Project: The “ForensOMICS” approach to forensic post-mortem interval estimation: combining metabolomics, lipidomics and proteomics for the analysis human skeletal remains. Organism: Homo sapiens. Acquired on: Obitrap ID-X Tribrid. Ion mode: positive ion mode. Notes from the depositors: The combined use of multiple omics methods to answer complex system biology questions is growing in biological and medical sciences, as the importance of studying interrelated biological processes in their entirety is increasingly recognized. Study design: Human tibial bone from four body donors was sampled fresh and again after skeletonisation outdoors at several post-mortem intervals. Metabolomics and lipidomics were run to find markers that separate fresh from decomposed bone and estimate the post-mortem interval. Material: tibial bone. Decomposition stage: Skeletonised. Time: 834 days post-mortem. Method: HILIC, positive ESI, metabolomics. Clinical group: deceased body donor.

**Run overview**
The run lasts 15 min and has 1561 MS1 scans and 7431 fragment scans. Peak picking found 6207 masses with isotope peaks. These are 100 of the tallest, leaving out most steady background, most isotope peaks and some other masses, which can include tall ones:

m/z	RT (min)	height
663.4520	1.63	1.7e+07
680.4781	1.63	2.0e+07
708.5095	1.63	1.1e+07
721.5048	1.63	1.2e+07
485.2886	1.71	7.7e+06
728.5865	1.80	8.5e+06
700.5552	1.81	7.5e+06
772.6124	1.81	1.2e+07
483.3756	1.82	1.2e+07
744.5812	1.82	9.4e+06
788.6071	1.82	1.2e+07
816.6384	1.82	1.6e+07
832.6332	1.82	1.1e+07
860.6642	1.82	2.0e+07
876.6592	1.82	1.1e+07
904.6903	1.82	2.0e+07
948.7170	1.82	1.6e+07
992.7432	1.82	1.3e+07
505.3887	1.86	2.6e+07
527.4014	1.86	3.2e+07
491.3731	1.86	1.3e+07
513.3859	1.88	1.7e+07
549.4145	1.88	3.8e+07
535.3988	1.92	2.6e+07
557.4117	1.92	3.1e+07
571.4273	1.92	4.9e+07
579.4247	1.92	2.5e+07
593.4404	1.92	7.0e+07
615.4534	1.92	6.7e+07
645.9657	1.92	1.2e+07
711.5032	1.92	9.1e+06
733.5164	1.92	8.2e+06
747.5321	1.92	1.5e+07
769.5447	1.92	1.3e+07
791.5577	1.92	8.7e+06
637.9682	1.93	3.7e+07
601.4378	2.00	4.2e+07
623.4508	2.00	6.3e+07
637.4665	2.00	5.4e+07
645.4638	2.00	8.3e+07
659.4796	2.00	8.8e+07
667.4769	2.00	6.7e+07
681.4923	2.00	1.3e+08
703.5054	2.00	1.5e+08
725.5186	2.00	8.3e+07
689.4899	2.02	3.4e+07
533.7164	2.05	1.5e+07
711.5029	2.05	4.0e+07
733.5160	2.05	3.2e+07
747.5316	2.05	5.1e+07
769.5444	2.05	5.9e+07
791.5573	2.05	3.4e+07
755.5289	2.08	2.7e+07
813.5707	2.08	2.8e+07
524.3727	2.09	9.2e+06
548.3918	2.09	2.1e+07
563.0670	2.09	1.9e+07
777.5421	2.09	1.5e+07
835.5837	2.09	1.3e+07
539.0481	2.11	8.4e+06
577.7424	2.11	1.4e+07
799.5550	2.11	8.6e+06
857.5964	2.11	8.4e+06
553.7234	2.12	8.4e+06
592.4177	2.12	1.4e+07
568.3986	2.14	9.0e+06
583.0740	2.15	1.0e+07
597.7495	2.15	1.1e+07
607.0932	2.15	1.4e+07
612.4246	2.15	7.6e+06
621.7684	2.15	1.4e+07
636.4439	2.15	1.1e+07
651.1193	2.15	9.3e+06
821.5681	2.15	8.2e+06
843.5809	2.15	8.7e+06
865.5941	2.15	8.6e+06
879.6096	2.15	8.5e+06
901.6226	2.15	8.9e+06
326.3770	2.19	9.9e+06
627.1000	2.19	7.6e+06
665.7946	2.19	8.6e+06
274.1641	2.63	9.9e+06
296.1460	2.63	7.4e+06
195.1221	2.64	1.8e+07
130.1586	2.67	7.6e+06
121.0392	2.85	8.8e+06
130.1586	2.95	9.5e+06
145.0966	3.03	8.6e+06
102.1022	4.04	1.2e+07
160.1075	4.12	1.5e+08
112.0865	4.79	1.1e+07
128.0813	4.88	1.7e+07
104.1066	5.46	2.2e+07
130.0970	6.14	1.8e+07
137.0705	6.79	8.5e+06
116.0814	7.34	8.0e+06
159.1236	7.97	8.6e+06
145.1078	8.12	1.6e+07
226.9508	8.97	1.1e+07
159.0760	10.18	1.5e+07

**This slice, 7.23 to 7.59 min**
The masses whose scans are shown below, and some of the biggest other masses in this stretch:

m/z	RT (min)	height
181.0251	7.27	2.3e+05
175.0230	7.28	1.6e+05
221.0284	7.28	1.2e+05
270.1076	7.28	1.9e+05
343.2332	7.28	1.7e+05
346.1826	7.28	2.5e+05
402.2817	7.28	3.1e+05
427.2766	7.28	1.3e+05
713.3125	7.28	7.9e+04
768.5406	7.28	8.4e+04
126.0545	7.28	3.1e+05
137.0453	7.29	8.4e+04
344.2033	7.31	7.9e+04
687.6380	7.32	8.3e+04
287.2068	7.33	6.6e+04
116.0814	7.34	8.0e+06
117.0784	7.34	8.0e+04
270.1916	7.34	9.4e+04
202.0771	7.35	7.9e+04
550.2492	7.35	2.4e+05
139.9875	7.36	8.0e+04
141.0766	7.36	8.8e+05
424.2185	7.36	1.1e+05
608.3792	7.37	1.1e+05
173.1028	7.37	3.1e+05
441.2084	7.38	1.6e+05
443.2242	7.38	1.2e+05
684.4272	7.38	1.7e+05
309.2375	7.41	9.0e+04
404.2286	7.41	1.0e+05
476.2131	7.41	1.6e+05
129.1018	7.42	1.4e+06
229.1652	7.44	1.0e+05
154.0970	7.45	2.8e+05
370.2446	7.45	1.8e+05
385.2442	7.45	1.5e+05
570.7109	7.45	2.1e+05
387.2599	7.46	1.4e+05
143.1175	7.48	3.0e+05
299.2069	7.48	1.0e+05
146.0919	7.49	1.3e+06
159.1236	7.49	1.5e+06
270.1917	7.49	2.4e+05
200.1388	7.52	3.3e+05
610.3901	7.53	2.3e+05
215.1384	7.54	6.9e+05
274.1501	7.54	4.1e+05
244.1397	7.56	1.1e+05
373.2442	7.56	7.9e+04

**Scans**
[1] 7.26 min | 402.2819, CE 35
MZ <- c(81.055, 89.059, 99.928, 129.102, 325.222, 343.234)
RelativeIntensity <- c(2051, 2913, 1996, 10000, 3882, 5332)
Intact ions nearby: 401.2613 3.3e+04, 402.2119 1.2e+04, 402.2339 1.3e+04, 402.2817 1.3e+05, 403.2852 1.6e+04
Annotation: No confident match or formula.

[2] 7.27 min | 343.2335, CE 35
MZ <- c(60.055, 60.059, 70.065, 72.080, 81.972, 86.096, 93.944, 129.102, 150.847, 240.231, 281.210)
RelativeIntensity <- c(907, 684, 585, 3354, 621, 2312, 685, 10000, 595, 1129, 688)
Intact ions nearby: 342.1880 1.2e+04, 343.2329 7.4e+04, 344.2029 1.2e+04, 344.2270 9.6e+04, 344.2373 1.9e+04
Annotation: Formula candidates: C16H31N4O4+ 0.15.

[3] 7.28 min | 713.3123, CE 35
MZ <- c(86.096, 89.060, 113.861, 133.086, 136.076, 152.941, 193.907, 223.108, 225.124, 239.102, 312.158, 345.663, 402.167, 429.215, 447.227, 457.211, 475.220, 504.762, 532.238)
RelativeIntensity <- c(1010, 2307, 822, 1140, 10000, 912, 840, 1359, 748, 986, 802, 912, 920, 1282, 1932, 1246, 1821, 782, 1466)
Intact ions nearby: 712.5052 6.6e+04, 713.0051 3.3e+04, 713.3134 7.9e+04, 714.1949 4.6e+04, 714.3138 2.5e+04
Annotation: No annotation.

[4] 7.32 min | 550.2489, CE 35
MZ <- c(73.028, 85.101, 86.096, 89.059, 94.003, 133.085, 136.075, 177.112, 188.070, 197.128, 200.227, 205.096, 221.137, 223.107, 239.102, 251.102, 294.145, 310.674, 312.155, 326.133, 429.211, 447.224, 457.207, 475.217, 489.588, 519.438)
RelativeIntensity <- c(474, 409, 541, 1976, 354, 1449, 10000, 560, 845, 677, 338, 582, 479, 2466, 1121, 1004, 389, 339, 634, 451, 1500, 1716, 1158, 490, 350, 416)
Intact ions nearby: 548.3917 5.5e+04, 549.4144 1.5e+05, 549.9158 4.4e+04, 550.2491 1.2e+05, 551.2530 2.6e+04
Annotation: Assigned product ions: 457.207 C23H29N4O6+, 429.211 C22H29N4O5+, 223.107 C11H15N2O3+, 136.075 C8H10NO+, 133.085 C6H13O3+, 89.059 C4H9O2+. C25H36N5O9+; most likely C25H35N5O9 as [M+H]+. No structure assigned. Confidence 0.90. Class: Polypeptides.

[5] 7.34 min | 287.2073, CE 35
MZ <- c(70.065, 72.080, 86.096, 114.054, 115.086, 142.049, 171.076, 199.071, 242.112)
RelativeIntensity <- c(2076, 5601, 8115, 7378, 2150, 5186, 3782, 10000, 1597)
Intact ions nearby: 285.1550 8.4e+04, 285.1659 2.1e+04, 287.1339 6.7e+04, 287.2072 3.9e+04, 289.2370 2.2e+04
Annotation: Tentative composition C13H27N4O3+. This spectrum alone may not be enough to confirm it. Confidence 0.58. The spectrum may be mixed.

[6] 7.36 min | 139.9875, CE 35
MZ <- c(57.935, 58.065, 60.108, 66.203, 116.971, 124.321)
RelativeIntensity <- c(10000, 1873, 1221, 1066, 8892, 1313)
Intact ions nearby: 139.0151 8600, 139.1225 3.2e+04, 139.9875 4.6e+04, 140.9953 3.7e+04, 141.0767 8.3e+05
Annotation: Likely inorganic or metal-containing ion. Confidence 0.80.

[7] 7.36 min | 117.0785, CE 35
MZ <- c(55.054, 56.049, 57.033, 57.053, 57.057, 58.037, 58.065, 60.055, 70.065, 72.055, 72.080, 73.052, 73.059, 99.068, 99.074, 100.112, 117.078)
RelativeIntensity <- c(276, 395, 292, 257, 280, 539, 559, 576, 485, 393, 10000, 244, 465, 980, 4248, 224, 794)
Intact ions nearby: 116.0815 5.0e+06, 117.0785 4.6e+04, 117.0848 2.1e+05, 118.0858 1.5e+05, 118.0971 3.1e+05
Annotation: No annotation. The spectrum may be mixed.

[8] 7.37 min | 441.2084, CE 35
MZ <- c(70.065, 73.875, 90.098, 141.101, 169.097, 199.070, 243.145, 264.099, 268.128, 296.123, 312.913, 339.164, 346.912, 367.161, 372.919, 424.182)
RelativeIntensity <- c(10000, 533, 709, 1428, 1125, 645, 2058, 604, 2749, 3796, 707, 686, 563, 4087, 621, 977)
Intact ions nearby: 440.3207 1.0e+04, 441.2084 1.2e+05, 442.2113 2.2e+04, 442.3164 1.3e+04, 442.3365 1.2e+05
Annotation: Formula candidates: C16H34N4O8P+ 0.13.

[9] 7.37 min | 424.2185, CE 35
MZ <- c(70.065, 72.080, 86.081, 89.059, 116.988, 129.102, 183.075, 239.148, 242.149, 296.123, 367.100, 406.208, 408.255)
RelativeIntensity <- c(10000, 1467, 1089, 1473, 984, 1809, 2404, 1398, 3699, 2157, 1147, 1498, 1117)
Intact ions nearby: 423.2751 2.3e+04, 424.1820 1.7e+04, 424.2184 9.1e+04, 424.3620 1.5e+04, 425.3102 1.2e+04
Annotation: Mass differences fit H2O to 406.208.

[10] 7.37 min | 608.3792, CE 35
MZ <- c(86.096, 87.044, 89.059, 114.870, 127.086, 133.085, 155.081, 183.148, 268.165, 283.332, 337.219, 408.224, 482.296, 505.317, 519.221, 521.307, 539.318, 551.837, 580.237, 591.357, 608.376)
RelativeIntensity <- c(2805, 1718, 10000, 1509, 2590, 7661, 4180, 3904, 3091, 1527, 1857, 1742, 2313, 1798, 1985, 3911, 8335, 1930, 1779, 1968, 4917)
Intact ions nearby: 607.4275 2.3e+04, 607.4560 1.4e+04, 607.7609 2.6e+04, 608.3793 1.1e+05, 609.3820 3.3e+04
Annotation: No confident match or formula.

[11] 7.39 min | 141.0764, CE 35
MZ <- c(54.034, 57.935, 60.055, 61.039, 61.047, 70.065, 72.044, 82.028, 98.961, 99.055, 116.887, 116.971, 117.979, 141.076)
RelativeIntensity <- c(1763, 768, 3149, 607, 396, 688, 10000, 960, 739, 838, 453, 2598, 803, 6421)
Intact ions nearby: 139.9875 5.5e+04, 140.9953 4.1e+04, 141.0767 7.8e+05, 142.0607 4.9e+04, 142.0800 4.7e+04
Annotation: Fragment formulas: 99.055 C4H7N2O+, 82.028 C4H4NO+, 72.044 C3H6NO+, 54.034 C3H4N+. Tentative composition C5H9N4O+. Confidence 0.68.

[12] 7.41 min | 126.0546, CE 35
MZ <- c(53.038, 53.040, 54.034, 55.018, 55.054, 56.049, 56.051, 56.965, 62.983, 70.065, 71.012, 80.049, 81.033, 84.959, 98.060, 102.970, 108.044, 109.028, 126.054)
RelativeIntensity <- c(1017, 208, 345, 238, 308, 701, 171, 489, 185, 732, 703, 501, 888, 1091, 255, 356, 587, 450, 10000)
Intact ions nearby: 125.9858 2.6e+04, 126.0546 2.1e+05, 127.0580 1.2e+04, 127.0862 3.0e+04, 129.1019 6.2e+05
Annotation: Assigned ions: 81.033 C5H5O+, 70.065 C4H8N+, 53.038 C4H5+. Composition C6H8NO2+; not identified further. May be an in-source fragment. Confidence 0.98.

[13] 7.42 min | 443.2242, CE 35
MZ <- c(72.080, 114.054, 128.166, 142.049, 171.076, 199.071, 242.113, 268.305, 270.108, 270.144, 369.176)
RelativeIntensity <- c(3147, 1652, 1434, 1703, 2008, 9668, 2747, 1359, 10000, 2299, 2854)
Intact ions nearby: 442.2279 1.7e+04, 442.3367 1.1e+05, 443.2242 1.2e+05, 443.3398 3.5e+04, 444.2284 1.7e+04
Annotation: Not annotated.

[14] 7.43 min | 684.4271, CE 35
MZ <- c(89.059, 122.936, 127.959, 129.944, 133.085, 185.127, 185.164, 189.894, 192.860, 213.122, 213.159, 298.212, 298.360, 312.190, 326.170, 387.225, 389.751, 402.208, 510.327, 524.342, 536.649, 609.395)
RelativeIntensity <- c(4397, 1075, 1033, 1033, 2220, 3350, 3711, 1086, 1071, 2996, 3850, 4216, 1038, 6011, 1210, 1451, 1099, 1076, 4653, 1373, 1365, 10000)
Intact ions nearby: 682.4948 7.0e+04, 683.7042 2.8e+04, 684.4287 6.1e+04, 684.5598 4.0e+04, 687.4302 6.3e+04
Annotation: Mass differences fit C2H5NO2 to 609.395.

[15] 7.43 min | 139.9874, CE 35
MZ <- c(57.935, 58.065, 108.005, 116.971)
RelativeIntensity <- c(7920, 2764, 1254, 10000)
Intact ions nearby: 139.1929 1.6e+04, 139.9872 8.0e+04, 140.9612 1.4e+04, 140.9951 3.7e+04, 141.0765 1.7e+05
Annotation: Likely inorganic or metal-containing ion. Confidence 0.80.

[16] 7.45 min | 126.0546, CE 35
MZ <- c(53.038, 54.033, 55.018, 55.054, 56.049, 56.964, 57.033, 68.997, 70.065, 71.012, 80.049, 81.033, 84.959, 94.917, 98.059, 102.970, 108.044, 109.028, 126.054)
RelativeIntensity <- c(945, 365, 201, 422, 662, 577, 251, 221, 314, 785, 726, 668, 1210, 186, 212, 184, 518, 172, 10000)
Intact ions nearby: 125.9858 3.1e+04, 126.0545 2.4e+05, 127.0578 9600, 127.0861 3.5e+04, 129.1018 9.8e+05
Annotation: Assigned ions: 81.033 C5H5O+, 80.049 C5H6N+, 71.012 C3H3O2+, 53.038 C4H5+. C6H8NO2+; most likely C6H7NO2 as [M+H]+. No structure assigned. Confidence 0.80.
Structure candidates for C6H7NO2 [M+H]+, most likely first:
- 0.09 7-methyl-4H-1,4-oxazepin-5-one, CC1=CC(=O)NC=CO1
- 0.06 2-methyl-4H-1,4-oxazepin-5-one, CC1=CNC(=O)C=CO1
- 0.04 Cc1occc(=O)c1N (in silico)
- 0.03 2-methyl-1,4-oxazepin-6-ol, CC1=CN=CC(O)=CO1
- 0.03 Cc1c(N)occc1=O (in silico)
- 0.75 not listed

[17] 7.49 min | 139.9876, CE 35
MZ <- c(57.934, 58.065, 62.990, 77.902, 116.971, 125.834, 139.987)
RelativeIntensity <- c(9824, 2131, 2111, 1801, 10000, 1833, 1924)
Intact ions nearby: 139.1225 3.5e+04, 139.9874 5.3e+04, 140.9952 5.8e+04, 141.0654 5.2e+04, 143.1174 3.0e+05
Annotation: Likely inorganic or metal-containing ion. This scan alone may not settle the call. Confidence 0.78.

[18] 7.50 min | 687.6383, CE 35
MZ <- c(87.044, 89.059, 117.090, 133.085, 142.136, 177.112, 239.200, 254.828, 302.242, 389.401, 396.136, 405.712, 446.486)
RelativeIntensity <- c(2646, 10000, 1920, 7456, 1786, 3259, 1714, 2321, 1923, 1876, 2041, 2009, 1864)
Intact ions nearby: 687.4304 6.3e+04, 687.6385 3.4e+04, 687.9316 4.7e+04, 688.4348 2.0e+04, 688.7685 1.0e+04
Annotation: Unassigned. The spectrum may be mixed.

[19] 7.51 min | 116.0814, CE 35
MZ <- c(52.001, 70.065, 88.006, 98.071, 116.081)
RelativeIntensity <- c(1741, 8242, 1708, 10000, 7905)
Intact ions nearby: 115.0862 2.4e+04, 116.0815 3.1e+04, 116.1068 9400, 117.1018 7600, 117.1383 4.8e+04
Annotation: C4H10N3O+; most likely C4H9N3O as [M+H]+. No structure assigned.

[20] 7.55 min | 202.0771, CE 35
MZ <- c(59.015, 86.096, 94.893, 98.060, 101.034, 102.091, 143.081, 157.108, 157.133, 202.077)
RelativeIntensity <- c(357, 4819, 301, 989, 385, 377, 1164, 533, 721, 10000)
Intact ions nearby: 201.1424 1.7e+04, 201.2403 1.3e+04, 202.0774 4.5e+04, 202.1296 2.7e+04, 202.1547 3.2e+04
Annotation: No annotation. The spectrum may be mixed.

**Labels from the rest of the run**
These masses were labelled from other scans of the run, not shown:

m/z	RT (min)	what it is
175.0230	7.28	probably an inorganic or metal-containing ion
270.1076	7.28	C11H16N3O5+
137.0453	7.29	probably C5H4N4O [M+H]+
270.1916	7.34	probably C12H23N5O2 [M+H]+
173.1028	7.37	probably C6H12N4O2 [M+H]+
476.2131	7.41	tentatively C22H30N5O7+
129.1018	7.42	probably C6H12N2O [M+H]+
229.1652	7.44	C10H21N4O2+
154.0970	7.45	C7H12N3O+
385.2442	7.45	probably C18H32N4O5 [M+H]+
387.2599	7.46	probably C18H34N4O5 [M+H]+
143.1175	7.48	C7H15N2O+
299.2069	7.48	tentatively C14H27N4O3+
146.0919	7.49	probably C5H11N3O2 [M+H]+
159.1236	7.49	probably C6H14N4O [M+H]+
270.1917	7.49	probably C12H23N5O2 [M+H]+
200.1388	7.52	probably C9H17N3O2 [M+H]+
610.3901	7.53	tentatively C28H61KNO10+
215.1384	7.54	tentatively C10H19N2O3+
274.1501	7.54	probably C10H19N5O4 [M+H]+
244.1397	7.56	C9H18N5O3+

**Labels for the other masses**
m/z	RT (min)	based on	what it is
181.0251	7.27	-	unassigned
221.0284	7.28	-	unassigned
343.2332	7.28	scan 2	unassigned
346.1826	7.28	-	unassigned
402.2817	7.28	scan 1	unassigned
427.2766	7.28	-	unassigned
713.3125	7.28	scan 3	unassigned
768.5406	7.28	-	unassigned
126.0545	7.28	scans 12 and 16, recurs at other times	probably C6H7NO2 [M+H]+ (perhaps background, or a peak's tail)
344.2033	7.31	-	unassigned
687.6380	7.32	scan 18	unassigned
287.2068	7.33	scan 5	tentatively C13H27N4O3+ (the spectrum may be mixed)
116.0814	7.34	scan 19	probably C4H9N3O [M+H]+
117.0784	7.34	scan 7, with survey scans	probably an isotope peak of 116.0814
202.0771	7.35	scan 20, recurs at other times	unassigned (perhaps background, or a peak's tail)
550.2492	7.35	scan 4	probably C25H35N5O9 [M+H]+
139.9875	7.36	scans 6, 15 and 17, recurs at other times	probably an inorganic or metal-containing ion (perhaps background, or a peak's tail)
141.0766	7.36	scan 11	tentatively C5H9N4O+
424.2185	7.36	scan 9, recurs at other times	unassigned (perhaps background, or a peak's tail)
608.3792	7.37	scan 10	unassigned
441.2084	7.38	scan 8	unassigned
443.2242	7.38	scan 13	unassigned
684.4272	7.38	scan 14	unassigned
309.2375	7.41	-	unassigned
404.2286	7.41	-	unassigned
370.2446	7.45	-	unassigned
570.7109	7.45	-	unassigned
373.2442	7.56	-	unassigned